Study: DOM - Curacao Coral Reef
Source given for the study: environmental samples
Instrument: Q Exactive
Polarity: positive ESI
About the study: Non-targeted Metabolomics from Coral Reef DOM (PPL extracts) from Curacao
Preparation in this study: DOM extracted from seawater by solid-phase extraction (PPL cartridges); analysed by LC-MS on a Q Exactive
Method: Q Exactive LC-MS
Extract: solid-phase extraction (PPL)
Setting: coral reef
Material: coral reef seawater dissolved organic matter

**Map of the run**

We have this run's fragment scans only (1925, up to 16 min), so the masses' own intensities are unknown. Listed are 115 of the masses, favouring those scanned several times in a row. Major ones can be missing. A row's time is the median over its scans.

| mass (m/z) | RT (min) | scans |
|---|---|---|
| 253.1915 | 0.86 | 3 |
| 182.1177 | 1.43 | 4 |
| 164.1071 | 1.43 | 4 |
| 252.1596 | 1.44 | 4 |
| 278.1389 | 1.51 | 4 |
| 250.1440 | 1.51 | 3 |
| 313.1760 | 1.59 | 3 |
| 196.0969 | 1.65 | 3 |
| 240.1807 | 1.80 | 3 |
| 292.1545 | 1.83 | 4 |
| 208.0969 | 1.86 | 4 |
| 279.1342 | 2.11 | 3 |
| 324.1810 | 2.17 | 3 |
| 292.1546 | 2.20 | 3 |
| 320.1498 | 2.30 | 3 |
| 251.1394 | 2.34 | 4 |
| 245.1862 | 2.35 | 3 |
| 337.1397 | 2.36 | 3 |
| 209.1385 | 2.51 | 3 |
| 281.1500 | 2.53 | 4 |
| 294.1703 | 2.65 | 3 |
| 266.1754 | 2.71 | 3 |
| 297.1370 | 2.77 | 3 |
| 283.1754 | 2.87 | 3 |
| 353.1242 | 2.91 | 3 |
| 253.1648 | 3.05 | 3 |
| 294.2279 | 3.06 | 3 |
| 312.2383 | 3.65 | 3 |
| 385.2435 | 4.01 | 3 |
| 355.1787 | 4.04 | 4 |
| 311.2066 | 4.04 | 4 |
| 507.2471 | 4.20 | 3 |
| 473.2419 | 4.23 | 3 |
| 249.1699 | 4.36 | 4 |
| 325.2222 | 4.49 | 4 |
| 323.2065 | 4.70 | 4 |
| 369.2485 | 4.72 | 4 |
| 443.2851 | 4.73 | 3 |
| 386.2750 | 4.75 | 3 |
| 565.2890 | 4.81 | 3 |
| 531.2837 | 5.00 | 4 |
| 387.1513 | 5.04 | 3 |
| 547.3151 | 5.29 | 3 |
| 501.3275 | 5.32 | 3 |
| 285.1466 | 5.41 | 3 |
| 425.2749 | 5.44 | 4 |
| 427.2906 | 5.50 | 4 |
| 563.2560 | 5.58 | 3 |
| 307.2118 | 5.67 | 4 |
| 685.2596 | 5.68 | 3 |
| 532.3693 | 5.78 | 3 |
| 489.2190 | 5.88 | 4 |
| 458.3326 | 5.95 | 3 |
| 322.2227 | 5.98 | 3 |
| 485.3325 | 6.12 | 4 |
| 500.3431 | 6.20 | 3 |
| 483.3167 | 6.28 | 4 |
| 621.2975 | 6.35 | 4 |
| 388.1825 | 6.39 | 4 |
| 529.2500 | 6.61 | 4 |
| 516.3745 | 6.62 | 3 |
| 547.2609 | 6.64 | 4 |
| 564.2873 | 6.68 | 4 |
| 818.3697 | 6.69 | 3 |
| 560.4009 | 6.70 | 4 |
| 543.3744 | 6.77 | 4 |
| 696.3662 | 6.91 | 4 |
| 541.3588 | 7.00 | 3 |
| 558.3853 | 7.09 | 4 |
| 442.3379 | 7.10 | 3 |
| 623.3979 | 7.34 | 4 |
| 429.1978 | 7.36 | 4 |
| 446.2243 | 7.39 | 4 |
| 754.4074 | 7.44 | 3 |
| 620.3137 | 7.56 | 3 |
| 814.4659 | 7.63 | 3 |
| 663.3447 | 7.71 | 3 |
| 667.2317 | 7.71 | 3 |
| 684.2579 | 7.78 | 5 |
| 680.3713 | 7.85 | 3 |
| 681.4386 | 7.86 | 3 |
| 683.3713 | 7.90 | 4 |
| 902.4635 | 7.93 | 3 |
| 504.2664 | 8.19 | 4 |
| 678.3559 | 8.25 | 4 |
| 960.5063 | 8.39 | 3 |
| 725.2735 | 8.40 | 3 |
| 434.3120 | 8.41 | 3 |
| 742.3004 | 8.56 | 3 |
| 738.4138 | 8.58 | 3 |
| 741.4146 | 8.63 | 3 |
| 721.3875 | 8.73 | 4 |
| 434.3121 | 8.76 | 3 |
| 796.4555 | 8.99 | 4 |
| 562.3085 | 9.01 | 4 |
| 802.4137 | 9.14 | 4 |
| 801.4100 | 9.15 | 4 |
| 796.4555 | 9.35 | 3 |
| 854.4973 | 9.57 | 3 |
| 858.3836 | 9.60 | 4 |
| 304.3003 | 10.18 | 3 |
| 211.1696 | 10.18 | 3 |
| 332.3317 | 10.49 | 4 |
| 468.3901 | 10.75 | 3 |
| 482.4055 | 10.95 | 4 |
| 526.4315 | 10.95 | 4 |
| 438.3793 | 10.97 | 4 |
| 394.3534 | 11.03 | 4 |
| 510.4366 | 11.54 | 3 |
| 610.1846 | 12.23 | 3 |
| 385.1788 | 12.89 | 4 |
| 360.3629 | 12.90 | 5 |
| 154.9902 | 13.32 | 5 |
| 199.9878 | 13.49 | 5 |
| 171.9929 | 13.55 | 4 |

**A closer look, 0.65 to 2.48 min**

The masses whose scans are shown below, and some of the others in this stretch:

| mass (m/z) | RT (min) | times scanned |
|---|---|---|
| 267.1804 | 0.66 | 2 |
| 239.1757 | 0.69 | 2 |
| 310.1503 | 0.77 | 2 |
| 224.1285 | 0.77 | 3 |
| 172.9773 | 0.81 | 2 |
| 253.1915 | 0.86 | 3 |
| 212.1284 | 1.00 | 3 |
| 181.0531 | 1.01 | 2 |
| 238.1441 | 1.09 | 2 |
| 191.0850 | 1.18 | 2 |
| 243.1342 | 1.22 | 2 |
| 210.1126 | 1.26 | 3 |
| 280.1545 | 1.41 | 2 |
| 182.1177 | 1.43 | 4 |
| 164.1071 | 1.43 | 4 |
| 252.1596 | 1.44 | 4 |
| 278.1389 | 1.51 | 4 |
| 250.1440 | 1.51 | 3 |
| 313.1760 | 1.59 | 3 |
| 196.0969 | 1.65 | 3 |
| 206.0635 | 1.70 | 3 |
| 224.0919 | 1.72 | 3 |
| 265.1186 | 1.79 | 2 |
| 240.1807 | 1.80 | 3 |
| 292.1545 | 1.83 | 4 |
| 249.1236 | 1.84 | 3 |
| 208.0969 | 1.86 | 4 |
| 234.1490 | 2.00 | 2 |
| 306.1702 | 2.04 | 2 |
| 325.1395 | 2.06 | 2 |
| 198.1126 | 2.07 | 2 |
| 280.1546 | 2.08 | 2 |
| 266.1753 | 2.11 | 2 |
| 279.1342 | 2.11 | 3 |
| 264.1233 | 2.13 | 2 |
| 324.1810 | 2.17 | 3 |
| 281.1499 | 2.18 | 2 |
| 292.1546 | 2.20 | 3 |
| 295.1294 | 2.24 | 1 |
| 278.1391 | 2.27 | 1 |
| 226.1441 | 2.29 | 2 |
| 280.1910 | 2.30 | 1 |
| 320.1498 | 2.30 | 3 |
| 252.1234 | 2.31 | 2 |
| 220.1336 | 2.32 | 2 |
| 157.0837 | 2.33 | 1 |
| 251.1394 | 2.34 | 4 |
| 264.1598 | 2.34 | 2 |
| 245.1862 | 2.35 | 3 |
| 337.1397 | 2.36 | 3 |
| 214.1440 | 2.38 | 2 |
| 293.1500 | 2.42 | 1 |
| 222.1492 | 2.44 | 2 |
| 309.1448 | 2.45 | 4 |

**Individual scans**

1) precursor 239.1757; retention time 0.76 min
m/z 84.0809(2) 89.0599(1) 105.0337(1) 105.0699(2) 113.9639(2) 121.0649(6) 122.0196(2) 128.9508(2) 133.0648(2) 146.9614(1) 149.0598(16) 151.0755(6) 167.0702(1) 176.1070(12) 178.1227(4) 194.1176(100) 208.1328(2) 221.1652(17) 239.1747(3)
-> Ion C13H23N2O2+, likely [M+H]+ of C13H22N2O2; structure open. (p = 0.97).
Annotated peaks: 239.1747 = C13H23N2O2+ precursor; 221.1652 = C13H21N2O+ (H2O lost); 194.1176 = C11H16NO2+ (C2H7N lost); 178.1227 = C11H16NO+ (C2H7NO lost); 176.1070 = C11H14NO+; 151.0755 = C9H11O2+ (C4H12N2 lost); 121.0649 = C8H9O+ (C5H14N2O lost)
Structure candidates for C13H22N2O2 [M+H]+, most likely first: 8% CN(C)Cc1cc(CO)cc(CN(C)C)c1O (in silico); 6% 2,6-bis[(dimethylamino)methyl]-4-methoxyphenol, COc1cc(CN(C)C)c(O)c(CN(C)C)c1; 5% CN(C)Cc1cc(CO)c(O)c(CN(C)C)c1 (in silico); 81% none of these

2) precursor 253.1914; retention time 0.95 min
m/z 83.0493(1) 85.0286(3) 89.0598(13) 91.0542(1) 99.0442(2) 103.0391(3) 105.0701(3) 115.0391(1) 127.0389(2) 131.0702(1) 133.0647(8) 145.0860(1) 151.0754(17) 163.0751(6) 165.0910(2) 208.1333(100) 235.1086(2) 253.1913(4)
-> Ion C14H25N2O2+, likely [M+H]+ of C14H24N2O2; structure open. (p = 0.95).
Annotated peaks: 253.1913 = C14H25N2O2+ precursor; 208.1333 = C12H18NO2+ (C2H7N lost); 151.0754 = C9H11O2+ (C5H14N2 lost); 133.0647 = C9H9O+

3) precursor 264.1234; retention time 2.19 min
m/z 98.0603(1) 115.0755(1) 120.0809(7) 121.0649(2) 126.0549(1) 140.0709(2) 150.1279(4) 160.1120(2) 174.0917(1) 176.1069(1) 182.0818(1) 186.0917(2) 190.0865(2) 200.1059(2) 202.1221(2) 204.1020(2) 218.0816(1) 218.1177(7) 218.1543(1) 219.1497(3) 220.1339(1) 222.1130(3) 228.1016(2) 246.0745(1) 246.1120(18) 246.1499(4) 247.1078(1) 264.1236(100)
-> Composition C14H18NO4+; not identified further. (p = 1.00).
Annotated peaks: 264.1236 = C14H18NO4+ precursor; 246.1120 = C14H16NO3+ (H2O lost); 228.1016 = C14H14NO2+ (2 H2O lost); 222.1130 = C12H16NO3+ (C2H2O lost); 220.1339 = C13H18NO2+ (CO2 lost); 218.1177 = C13H16NO2+ (CH2O2 lost); 218.0816 = C12H12NO3+ (C2H6O lost); 204.1020 = C12H14NO2+ (C2H4O2 lost); 202.1221 = C13H16NO+ (CH2O3 lost); 190.0865 = C11H12NO2+ (C3H6O2 lost); 186.0917 = C12H12NO+ (C2H6O3 lost); 182.0818 = C9H12NO3+ (C5H6O lost); 176.1069 = C11H14NO+ (C3H4O3 lost); 174.0917 = C11H12NO+ (C3H6O3 lost); 160.1120 = C11H14N+ (C3H4O4 lost); 150.1279 = C10H16N+ (C4H2O4 lost); 140.0709 = C7H10NO2+ (C7H8O2 lost); 126.0549 = C6H8NO2+ (C8H10O2 lost); 121.0649 = C8H9O+ (C6H9NO3 lost); 120.0809 = C8H10N+ (C6H8O4 lost); 115.0755 = C6H11O2+ (C8H7NO2 lost); 98.0603 = C5H8NO+ (C9H10O3 lost)

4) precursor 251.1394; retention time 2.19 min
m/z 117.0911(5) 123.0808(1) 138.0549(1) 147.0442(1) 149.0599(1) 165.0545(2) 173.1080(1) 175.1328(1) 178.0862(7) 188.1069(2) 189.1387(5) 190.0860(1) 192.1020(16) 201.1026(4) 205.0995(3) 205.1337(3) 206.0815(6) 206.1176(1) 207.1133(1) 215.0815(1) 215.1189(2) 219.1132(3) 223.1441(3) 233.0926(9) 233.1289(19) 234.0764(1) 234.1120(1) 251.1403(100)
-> Composition C13H19N2O3+; not identified further. (p = 1.00).
Annotated peaks: 251.1403 = C13H19N2O3+ precursor; 234.1120 = C13H16NO3+ (NH3 lost); 233.1289 = C13H17N2O2+ (H2O lost); 223.1441 = C12H19N2O2+ (CO lost); 219.1132 = C12H15N2O2+ (CH4O lost); 215.1189 = C13H15N2O+ (2 H2O lost); 207.1133 = C11H15N2O2+ (C2H4O lost); 206.1176 = C12H16NO2+ (CH3NO lost); 206.0815 = C11H12NO3+ (C2H7N lost); 205.1337 = C12H17N2O+ (CH2O2 lost); 201.1026 = C12H13N2O+; 192.1020 = C11H14NO2+ (C2H5NO lost); 190.0860 = C11H12NO2+ (C2H7NO lost); 189.1387 = C12H17N2+ (CH2O3 lost); 188.1069 = C12H14NO+ (CH5NO2 lost); 178.0862 = C10H12NO2+ (C3H7NO lost); 173.1080 = C11H13N2+ (C2H6O3 lost); 165.0545 = C9H9O3+ (C4H10N2 lost); 149.0599 = C9H9O2+ (C4H10N2O lost); 147.0442 = C9H7O2+ (C4H12N2O lost); 138.0549 = C7H8NO2+ (C6H11NO lost); 123.0808 = C8H11O+ (C5H8N2O2 lost); 117.0911 = C6H13O2+ (C7H6N2O lost)

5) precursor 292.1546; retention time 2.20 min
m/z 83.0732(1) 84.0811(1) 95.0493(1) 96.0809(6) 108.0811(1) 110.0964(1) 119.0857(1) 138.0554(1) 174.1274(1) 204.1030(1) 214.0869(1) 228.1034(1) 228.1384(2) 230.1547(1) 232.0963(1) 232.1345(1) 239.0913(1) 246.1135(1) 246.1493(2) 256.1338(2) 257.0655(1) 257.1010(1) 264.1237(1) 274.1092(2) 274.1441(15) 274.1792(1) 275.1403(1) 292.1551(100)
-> Ion C16H22NO4+, likely [M+H]+ of C16H21NO4; structure open. (p = 0.93).
Annotated peaks: 292.1551 = C16H22NO4+ precursor; 274.1441 = C16H20NO3+ (H2O lost); 256.1338 = C16H18NO2+ (2 H2O lost); 246.1493 = C15H20NO2+ (CH2O2 lost); 246.1135 = C14H16NO3+ (C2H6O lost); 232.0963 = C13H14NO3+ (C3H8O lost); 230.1547 = C15H20NO+ (CH2O3 lost); 228.1384 = C15H18NO+ (CH2O2 + H2O lost); 174.1274 = C12H16N+ (C4H6O4 lost); 138.0554 = C7H8NO2+ (C9H14O2 lost); 119.0857 = C9H11+ (C7H11NO4 lost); 110.0964 = C7H12N+ (C9H10O4 lost); 96.0809 = C6H10N+ (C10H12O4 lost); 95.0493 = C6H7O+ (C10H15NO3 lost); 84.0811 = C5H10N+
Structure candidates for C16H21NO4 [M+H]+, most likely first: 18% O=C1CC2CC3C(=O)C4(O)N5CCCC13C4(C2)C(O)CC5; 12% O=C1C=C2C(O)(CCCN3CCC4=CCC(O)CC423)CO1; 70% none of these

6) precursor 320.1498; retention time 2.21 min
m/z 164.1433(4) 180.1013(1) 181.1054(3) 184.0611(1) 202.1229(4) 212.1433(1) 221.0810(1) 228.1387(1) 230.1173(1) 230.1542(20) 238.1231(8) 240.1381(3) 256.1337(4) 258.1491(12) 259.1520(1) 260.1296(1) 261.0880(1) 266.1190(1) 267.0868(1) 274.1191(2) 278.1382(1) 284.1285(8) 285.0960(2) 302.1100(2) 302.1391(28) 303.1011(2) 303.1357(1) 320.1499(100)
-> Ion C17H22NO5+, likely [M+H]+ of C17H21NO5; structure open. (p = 0.97).
Annotated peaks: 320.1499 = C17H22NO5+ precursor; 302.1391 = C17H20NO4+ (H2O lost); 284.1285 = C17H18NO3+ (2 H2O lost); 258.1491 = C16H20NO2+ (CH2O3 lost); 256.1337 = C16H18NO2+ (CH2O2 + H2O lost); 240.1381 = C16H18NO+ (CH4O4 lost); 238.1231 = C16H16NO+; 230.1542 = C15H20NO+ (C2H2O4 lost); 230.1173 = C14H16NO2+ (C3H6O3 lost); 202.1229 = C13H16NO+ (C4H6O4 lost); 180.1013 = C10H14NO2+ (C7H8O3 lost); 164.1433 = C11H18N+ (C6H4O5 lost)

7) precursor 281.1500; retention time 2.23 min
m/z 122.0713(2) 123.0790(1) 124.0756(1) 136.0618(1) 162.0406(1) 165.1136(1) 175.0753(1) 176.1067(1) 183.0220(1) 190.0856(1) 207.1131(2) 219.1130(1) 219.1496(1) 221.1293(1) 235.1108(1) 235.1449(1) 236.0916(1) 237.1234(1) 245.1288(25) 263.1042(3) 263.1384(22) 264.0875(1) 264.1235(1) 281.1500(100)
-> Composition C14H21N2O4+; not identified further. (p = 0.99).
Annotated peaks: 281.1500 = C14H21N2O4+ precursor; 263.1384 = C14H19N2O3+ (H2O lost); 245.1288 = C14H17N2O2+ (2 H2O lost); 207.1131 = C11H15N2O2+ (C3H6O2 lost)
Structure candidates for C14H20N2O4 [M+H]+, most likely first: 16% NCCCC(NC(Cc1ccccc1)C(=O)O)C(=O)O; 9% 2,5-bis(propylamino)terephthalic acid, CCCNc1cc(C(=O)O)c(NCCC)cc1C(=O)O; 75% none of these

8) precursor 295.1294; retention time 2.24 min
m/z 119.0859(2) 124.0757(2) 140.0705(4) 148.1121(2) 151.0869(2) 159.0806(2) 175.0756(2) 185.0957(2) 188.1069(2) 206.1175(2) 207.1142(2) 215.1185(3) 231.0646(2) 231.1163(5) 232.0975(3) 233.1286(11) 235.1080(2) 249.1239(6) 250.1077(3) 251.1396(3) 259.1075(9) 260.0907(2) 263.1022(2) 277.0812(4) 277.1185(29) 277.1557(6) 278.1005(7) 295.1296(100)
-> Composition C14H19N2O5+; not identified further. (p = 1.00).
Annotated peaks: 295.1296 = C14H19N2O5+ precursor; 277.1185 = C14H17N2O4+ (H2O lost); 263.1022 = C13H15N2O4+ (CH4O lost); 259.1075 = C14H15N2O3+ (2 H2O lost); 251.1396 = C13H19N2O3+ (CO2 lost); 250.1077 = C13H16NO4+ (CH3NO lost); 249.1239 = C13H17N2O3+ (CH2O2 lost); 235.1080 = C12H15N2O3+ (C2H4O2 lost); 233.1286 = C13H17N2O2+ (CH2O3 lost); 232.0975 = C13H14NO3+ (CH5NO2 lost); 231.0646 = C13H11O4+; 215.1185 = C13H15N2O+ (CH4O4 lost); 206.1175 = C12H16NO2+ (C2H3NO3 lost); 188.1069 = C12H14NO+ (C2H5NO4 lost); 185.0957 = C13H13O+ (CH6N2O4 lost); 175.0756 = C11H11O2+ (C3H8N2O3 lost); 159.0806 = C11H11O+ (C3H8N2O4 lost); 151.0869 = C8H11N2O+ (C6H8O4 lost); 148.1121 = C10H14N+ (C4H5NO5 lost); 140.0705 = C7H10NO2+ (C7H9NO3 lost); 124.0757 = C7H10NO+ (C7H9NO4 lost); 119.0859 = C9H11+ (C5H8N2O5 lost)

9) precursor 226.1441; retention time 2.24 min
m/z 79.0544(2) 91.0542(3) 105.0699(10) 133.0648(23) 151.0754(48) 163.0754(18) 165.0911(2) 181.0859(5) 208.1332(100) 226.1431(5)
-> Ion C12H20NO3+, likely [M+H]+ of C12H19NO3; structure open. (p = 0.99).
Annotated peaks: 226.1431 = C12H20NO3+ precursor; 208.1332 = C12H18NO2+ (H2O lost); 181.0859 = C10H13O3+ (C2H7N lost); 163.0754 = C10H11O2+; 151.0754 = C9H11O2+ (C3H9NO lost); 133.0648 = C9H9O+; 105.0699 = C8H9+ (C4H11NO3 lost)

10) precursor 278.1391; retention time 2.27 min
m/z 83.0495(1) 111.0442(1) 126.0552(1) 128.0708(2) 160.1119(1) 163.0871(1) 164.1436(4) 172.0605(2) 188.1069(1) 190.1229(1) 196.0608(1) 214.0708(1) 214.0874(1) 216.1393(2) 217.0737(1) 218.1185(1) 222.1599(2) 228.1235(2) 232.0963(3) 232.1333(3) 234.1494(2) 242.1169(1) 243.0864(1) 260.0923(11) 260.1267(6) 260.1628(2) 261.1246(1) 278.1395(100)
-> Composition C15H20NO4+; not identified further. (p = 0.96).
Annotated peaks: 278.1395 = C15H20NO4+ precursor; 242.1169 = C15H16NO2+ (2 H2O lost); 234.1494 = C14H20NO2+ (CO2 lost); 232.1333 = C14H18NO2+ (CH2O2 lost); 232.0963 = C13H14NO3+ (C2H6O lost); 228.1235 = C11H18NO4+ (C4H2 lost); 218.1185 = C13H16NO2+ (C2H4O2 lost); 217.0737 = C12H11NO3+•; 216.1393 = C14H18NO+ (CH2O3 lost); 196.0608 = C9H10NO4+ (C6H10 lost); 190.1229 = C12H16NO+ (C3H4O3 lost); 188.1069 = C12H14NO+ (C3H6O3 lost); 172.0605 = C7H10NO4+ (C8H10 lost); 164.1436 = C11H18N+ (C4H2O4 lost); 160.1119 = C11H14N+ (C4H6O4 lost); 128.0708 = C6H10NO2+ (C9H10O2 lost); 126.0552 = C6H8NO2+ (C9H12O2 lost); 111.0442 = C6H7O2+ (C9H13NO2 lost); 83.0495 = C5H7O+ (C10H13NO3 lost)

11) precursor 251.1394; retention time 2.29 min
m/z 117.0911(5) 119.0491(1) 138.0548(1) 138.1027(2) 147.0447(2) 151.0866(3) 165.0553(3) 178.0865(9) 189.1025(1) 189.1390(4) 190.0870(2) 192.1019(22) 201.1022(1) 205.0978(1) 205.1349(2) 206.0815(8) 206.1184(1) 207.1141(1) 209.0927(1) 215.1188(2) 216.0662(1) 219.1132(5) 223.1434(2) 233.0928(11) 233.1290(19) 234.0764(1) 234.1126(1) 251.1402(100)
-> Composition C13H19N2O3+; not identified further. (p = 1.00).
Annotated peaks: 251.1402 = C13H19N2O3+ precursor; 234.1126 = C13H16NO3+ (NH3 lost); 233.1290 = C13H17N2O2+ (H2O lost); 223.1434 = C12H19N2O2+ (CO lost); 219.1132 = C12H15N2O2+ (CH4O lost); 215.1188 = C13H15N2O+ (2 H2O lost); 206.1184 = C12H16NO2+ (CH3NO lost); 206.0815 = C11H12NO3+ (C2H7N lost); 205.0978 = C11H13N2O2+ (C2H6O lost); 201.1022 = C12H13N2O+; 192.1019 = C11H14NO2+ (C2H5NO lost); 190.0870 = C11H12NO2+ (C2H7NO lost); 189.1390 = C12H17N2+ (CH2O3 lost); 189.1025 = C11H13N2O+ (C2H6O2 lost); 178.0865 = C10H12NO2+ (C3H7NO lost); 165.0553 = C9H9O3+ (C4H10N2 lost); 151.0866 = C8H11N2O+ (C5H8O2 lost); 147.0447 = C9H7O2+ (C4H12N2O lost); 138.0548 = C7H8NO2+ (C6H11NO lost); 119.0491 = C8H7O+ (C5H12N2O2 lost); 117.0911 = C6H13O2+ (C7H6N2O lost)

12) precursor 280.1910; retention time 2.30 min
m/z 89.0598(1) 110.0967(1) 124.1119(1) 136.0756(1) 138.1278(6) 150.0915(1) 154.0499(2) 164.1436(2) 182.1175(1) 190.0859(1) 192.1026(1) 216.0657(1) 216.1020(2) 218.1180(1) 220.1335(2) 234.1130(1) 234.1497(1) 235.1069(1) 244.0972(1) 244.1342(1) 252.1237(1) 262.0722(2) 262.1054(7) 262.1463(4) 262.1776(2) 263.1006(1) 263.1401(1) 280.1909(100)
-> Best ion formula, uncertain: C16H26NO3+.

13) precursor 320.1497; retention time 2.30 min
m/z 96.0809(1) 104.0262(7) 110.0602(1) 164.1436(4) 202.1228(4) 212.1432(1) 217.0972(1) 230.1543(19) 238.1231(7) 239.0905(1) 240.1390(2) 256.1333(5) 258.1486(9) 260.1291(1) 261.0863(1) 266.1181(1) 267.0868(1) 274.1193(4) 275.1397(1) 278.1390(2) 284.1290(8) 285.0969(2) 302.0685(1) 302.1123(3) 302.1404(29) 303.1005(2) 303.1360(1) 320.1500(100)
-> Ion C17H22NO5+, likely [M+H]+ of C17H21NO5; structure open. (p = 0.96).
Annotated peaks: 320.1500 = C17H22NO5+ precursor; 284.1290 = C17H18NO3+ (2 H2O lost); 278.1390 = C15H20NO4+ (C2H2O lost); 274.1193 = C16H18O4+•; 258.1486 = C16H20NO2+ (CH2O3 lost); 256.1333 = C16H18NO2+ (CH2O2 + H2O lost); 240.1390 = C16H18NO+ (CH4O4 lost); 238.1231 = C16H16NO+; 230.1543 = C15H20NO+ (C2H2O4 lost); 202.1228 = C13H16NO+ (C4H6O4 lost); 164.1436 = C11H18N+ (C6H4O5 lost); 104.0262 = C7H4O+•

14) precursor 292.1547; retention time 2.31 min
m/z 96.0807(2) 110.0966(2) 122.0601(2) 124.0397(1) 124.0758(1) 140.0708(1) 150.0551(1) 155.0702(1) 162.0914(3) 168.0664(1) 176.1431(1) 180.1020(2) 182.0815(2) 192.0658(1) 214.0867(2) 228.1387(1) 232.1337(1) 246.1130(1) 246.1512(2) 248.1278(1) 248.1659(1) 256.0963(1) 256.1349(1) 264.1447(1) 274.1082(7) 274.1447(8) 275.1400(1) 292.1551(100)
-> Composition C16H22NO4+; not identified further. (p = 0.99).
Annotated peaks: 292.1551 = C16H22NO4+ precursor; 274.1447 = C16H20NO3+ (H2O lost); 248.1278 = C14H18NO3+ (C2H4O lost); 246.1130 = C14H16NO3+ (C2H6O lost); 232.1337 = C14H18NO2+ (C2H4O2 lost); 228.1387 = C15H18NO+ (CH2O2 + H2O lost); 214.0867 = C13H12NO2+; 192.0658 = C10H10NO3+ (C6H12O lost); 182.0815 = C9H12NO3+ (C7H10O lost); 180.1020 = C10H14NO2+ (C6H8O2 lost); 176.1431 = C12H18N+ (C4H4O4 lost); 168.0664 = C8H10NO3+ (C8H12O lost); 162.0914 = C10H12NO+ (C6H10O3 lost); 155.0702 = C8H11O3+ (C8H11NO lost); 150.0551 = C8H8NO2+ (C8H14O2 lost); 140.0708 = C7H10NO2+ (C9H12O2 lost); 124.0758 = C7H10NO+ (C9H12O3 lost); 124.0397 = C6H6NO2+ (C10H16O2 lost); 122.0601 = C7H8NO+ (C9H14O3 lost); 110.0966 = C7H12N+ (C9H10O4 lost); 96.0807 = C6H10N+ (C10H12O4 lost)

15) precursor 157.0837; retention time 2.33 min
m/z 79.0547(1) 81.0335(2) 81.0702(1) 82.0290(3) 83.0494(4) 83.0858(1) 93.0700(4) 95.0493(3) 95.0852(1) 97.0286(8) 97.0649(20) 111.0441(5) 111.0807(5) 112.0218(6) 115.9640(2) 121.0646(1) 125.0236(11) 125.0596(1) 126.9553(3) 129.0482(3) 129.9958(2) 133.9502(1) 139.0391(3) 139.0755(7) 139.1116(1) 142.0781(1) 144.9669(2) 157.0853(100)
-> Low-mass fragments fit 111.0441 C6H7O2+, 97.0286 C5H5O2+, 95.0852 C7H11+, 83.0494 C5H7O+, 82.0290 C4H4NO+, 81.0335 C5H5O+. No formula scored well. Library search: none.

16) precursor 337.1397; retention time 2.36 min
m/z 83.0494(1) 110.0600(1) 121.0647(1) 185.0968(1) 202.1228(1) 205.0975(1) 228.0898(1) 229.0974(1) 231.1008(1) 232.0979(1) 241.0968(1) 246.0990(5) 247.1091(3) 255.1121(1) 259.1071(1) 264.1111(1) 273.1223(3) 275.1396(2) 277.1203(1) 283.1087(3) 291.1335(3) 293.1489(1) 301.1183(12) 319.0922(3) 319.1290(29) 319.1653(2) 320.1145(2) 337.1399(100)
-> Ion C16H21N2O6+, likely [M+H]+ of C16H20N2O6; structure open. (p = 0.92).
Annotated peaks: 337.1399 = C16H21N2O6+ precursor; 319.1290 = C16H19N2O5+ (H2O lost); 301.1183 = C16H17N2O4+ (2 H2O lost); 291.1335 = C15H19N2O4+ (CH2O2 lost); 283.1087 = C16H15N2O3+ (3 H2O lost); 275.1396 = C15H19N2O3+ (CH2O3 lost); 259.1071 = C14H15N2O3+ (C2H6O3 lost); 246.0990 = C13H14N2O3+•; 241.0968 = C14H13N2O2+

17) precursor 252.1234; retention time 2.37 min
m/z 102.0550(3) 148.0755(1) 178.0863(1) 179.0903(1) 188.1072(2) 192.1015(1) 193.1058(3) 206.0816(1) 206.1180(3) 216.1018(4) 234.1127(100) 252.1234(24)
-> Ion C13H18NO4+, likely [M+H]+ of C13H17NO4; structure open. (p = 0.96).
Annotated peaks: 252.1234 = C13H18NO4+ precursor; 234.1127 = C13H16NO3+ (H2O lost); 216.1018 = C13H14NO2+ (2 H2O lost)

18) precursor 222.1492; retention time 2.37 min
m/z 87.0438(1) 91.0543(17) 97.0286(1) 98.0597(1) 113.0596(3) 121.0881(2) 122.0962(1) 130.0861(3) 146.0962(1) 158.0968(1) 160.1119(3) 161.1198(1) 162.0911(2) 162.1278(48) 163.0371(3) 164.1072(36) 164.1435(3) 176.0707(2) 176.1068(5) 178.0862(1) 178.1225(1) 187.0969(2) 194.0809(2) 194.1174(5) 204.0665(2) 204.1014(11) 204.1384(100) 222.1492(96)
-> Composition C13H20NO2+; not identified further. (p = 1.00).
Annotated peaks: 222.1492 = C13H20NO2+ precursor; 204.1384 = C13H18NO+ (H2O lost); 194.1174 = C11H16NO2+ (C2H4 lost); 176.1068 = C11H14NO+ (C2H6O lost); 164.1072 = C10H14NO+ (C3H6O lost); 162.1278 = C11H16N+ (C2H4O2 lost); 91.0543 = C7H7+ (C6H13NO2 lost)

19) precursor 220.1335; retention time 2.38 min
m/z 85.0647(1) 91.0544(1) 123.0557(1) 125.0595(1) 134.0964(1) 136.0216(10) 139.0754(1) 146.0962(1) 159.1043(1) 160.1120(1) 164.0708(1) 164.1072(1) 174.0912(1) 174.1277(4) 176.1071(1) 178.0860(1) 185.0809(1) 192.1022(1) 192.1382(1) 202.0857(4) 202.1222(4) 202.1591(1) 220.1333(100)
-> Ion C13H18NO2+, likely [M+H]+ of C13H17NO2; structure open.

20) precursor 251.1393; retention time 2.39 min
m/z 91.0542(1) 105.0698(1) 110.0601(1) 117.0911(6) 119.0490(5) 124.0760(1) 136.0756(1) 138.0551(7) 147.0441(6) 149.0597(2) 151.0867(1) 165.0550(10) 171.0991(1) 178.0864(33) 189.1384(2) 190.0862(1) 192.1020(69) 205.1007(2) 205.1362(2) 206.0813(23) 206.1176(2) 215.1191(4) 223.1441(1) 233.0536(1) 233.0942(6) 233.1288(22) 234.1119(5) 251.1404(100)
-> Composition C13H19N2O3+; not identified further. (p = 1.00).
Annotated peaks: 251.1404 = C13H19N2O3+ precursor; 234.1119 = C13H16NO3+ (NH3 lost); 233.1288 = C13H17N2O2+ (H2O lost); 206.0813 = C11H12NO3+ (C2H7N lost); 192.1020 = C11H14NO2+ (C2H5NO lost); 178.0864 = C10H12NO2+ (C3H7NO lost); 165.0550 = C9H9O3+ (C4H10N2 lost); 147.0441 = C9H7O2+ (C4H12N2O lost); 138.0551 = C7H8NO2+ (C6H11NO lost); 119.0490 = C8H7O+ (C5H12N2O2 lost); 117.0911 = C6H13O2+ (C7H6N2O lost)

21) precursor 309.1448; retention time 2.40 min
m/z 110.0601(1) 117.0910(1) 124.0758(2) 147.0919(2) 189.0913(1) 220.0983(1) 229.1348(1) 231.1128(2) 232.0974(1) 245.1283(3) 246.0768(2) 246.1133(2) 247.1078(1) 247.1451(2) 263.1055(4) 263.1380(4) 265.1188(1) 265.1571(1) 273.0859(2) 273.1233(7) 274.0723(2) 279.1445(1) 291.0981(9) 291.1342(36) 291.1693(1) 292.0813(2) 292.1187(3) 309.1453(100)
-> Composition C15H21N2O5+; not identified further. (p = 1.00).
Annotated peaks: 309.1453 = C15H21N2O5+ precursor; 292.1187 = C15H18NO5+ (NH3 lost); 291.1342 = C15H19N2O4+ (H2O lost); 273.1233 = C15H17N2O3+ (2 H2O lost); 247.1451 = C14H19N2O2+ (CH2O3 lost); 246.1133 = C14H16NO3+ (CH5NO2 lost); 246.0768 = C13H12NO4+; 245.1283 = C14H17N2O2+ (CH2O2 + H2O lost); 231.1128 = C13H15N2O2+ (C2H6O3 lost); 147.0919 = C9H11N2+ (C6H10O5 lost); 124.0758 = C7H10NO+ (C8H11NO4 lost)

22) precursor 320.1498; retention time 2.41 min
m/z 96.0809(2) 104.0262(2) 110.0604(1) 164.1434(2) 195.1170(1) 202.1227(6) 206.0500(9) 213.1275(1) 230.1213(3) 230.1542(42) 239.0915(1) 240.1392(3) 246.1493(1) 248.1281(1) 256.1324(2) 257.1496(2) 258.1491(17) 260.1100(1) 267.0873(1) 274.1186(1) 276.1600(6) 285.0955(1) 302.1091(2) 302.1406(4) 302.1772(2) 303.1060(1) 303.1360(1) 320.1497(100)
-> Ion C17H22NO5+, likely [M+H]+ of C17H21NO5; structure open. (p = 0.71).
Annotated peaks: 320.1497 = C17H22NO5+ precursor; 276.1600 = C16H22NO3+ (CO2 lost); 258.1491 = C16H20NO2+ (CH2O3 lost); 256.1324 = C16H18NO2+ (CH2O2 + H2O lost); 240.1392 = C16H18NO+ (CH4O4 lost); 230.1542 = C15H20NO+ (C2H2O4 lost); 202.1227 = C13H16NO+ (C4H6O4 lost); 164.1434 = C11H18N+ (C6H4O5 lost); 96.0809 = C6H10N+

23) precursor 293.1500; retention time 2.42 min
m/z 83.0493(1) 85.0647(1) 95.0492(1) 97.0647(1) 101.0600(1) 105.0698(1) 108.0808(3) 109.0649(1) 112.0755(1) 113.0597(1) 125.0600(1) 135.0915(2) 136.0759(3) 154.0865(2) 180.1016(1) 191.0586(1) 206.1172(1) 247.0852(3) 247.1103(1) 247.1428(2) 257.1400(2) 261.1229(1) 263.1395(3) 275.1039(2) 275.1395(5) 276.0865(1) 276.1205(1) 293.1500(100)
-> Composition C15H21N2O4+; not identified further. (p = 0.97).
Annotated peaks: 293.1500 = C15H21N2O4+ precursor; 275.1395 = C15H19N2O3+ (H2O lost); 263.1395 = C14H19N2O3+ (CH2O lost); 261.1229 = C14H17N2O3+ (CH4O lost); 206.1172 = C12H16NO2+ (C3H5NO2 lost); 191.0586 = C10H9NO3+•; 180.1016 = C10H14NO2+ (C5H7NO2 lost); 154.0865 = C8H12NO2+ (C7H9NO2 lost); 136.0759 = C8H10NO+ (C7H11NO3 lost); 135.0915 = C8H11N2+ (C7H10O4 lost); 125.0600 = C7H9O2+ (C8H12N2O2 lost); 113.0597 = C6H9O2+ (C9H12N2O2 lost); 112.0755 = C6H10NO+ (C9H11NO3 lost); 109.0649 = C7H9O+ (C8H12N2O3 lost); 108.0808 = C7H10N+ (C8H11NO4 lost); 105.0698 = C8H9+ (C7H12N2O4 lost); 101.0600 = C5H9O2+ (C10H12N2O2 lost); 97.0647 = C6H9O+ (C9H12N2O3 lost); 95.0492 = C6H7O+ (C9H14N2O3 lost); 85.0647 = C5H9O+; 83.0493 = C5H7O+

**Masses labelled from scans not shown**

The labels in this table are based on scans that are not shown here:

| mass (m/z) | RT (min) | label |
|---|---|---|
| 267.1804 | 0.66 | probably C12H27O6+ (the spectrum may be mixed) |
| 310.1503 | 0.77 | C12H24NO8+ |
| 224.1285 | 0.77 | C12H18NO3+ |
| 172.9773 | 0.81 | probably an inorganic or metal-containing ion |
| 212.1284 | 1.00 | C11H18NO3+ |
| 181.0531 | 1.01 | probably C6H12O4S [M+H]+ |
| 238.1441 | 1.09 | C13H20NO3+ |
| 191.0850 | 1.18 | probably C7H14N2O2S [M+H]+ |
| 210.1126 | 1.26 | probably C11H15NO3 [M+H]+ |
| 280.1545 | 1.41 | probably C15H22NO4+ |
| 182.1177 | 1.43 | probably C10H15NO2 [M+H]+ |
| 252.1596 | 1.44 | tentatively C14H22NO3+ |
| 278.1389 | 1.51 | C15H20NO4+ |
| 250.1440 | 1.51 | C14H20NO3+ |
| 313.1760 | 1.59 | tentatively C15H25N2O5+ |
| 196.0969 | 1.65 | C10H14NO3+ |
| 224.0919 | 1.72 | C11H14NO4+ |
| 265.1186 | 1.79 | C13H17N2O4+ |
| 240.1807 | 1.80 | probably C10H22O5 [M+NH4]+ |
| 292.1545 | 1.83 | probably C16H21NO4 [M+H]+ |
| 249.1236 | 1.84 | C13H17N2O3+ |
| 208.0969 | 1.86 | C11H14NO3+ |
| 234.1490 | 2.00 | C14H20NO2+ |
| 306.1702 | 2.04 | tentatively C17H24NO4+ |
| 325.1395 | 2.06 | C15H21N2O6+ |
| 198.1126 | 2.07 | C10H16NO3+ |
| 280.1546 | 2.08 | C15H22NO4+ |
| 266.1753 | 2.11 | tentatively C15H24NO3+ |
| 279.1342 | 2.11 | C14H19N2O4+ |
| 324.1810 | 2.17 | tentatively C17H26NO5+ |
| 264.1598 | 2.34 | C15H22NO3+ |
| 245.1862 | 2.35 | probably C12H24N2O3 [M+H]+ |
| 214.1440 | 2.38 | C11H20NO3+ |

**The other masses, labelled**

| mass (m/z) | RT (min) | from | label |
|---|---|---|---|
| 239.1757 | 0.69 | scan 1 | probably C13H22N2O2 [M+H]+ |
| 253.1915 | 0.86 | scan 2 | probably C14H24N2O2 [M+H]+ |
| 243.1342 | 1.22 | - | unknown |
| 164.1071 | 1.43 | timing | probably [M+H-H2O]+ of the molecule that gives 182.1177 (C10H15NO2) |
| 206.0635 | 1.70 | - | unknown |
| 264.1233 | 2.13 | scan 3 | C14H18NO4+ |
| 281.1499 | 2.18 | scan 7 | C14H21N2O4+ |
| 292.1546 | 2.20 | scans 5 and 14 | probably C16H21NO4 [M+H]+ |
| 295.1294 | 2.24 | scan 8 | C14H19N2O5+ |
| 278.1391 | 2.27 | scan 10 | C15H20NO4+ |
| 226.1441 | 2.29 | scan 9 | probably C12H19NO3 [M+H]+ |
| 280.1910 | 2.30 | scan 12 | tentatively C16H26NO3+ |
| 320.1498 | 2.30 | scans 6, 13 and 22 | probably C17H21NO5 [M+H]+ |
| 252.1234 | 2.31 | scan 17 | probably C13H17NO4 [M+H]+ |
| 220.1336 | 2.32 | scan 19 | probably C13H17NO2 [M+H]+ |
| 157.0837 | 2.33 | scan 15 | unknown |
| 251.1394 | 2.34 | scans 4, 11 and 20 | C13H19N2O3+ |
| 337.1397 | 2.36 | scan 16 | probably C16H20N2O6 [M+H]+ |
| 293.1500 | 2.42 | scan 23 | C15H21N2O4+ |
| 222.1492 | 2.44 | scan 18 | C13H20NO2+ |
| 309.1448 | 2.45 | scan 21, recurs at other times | C15H21N2O5+ (perhaps background, or a peak's tail) |

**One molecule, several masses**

- At 1.43 min, 2 masses probably come from one molecule, C10H15NO2: 182.1177 [M+H]+ and 164.1071 [M+H-H2O]+.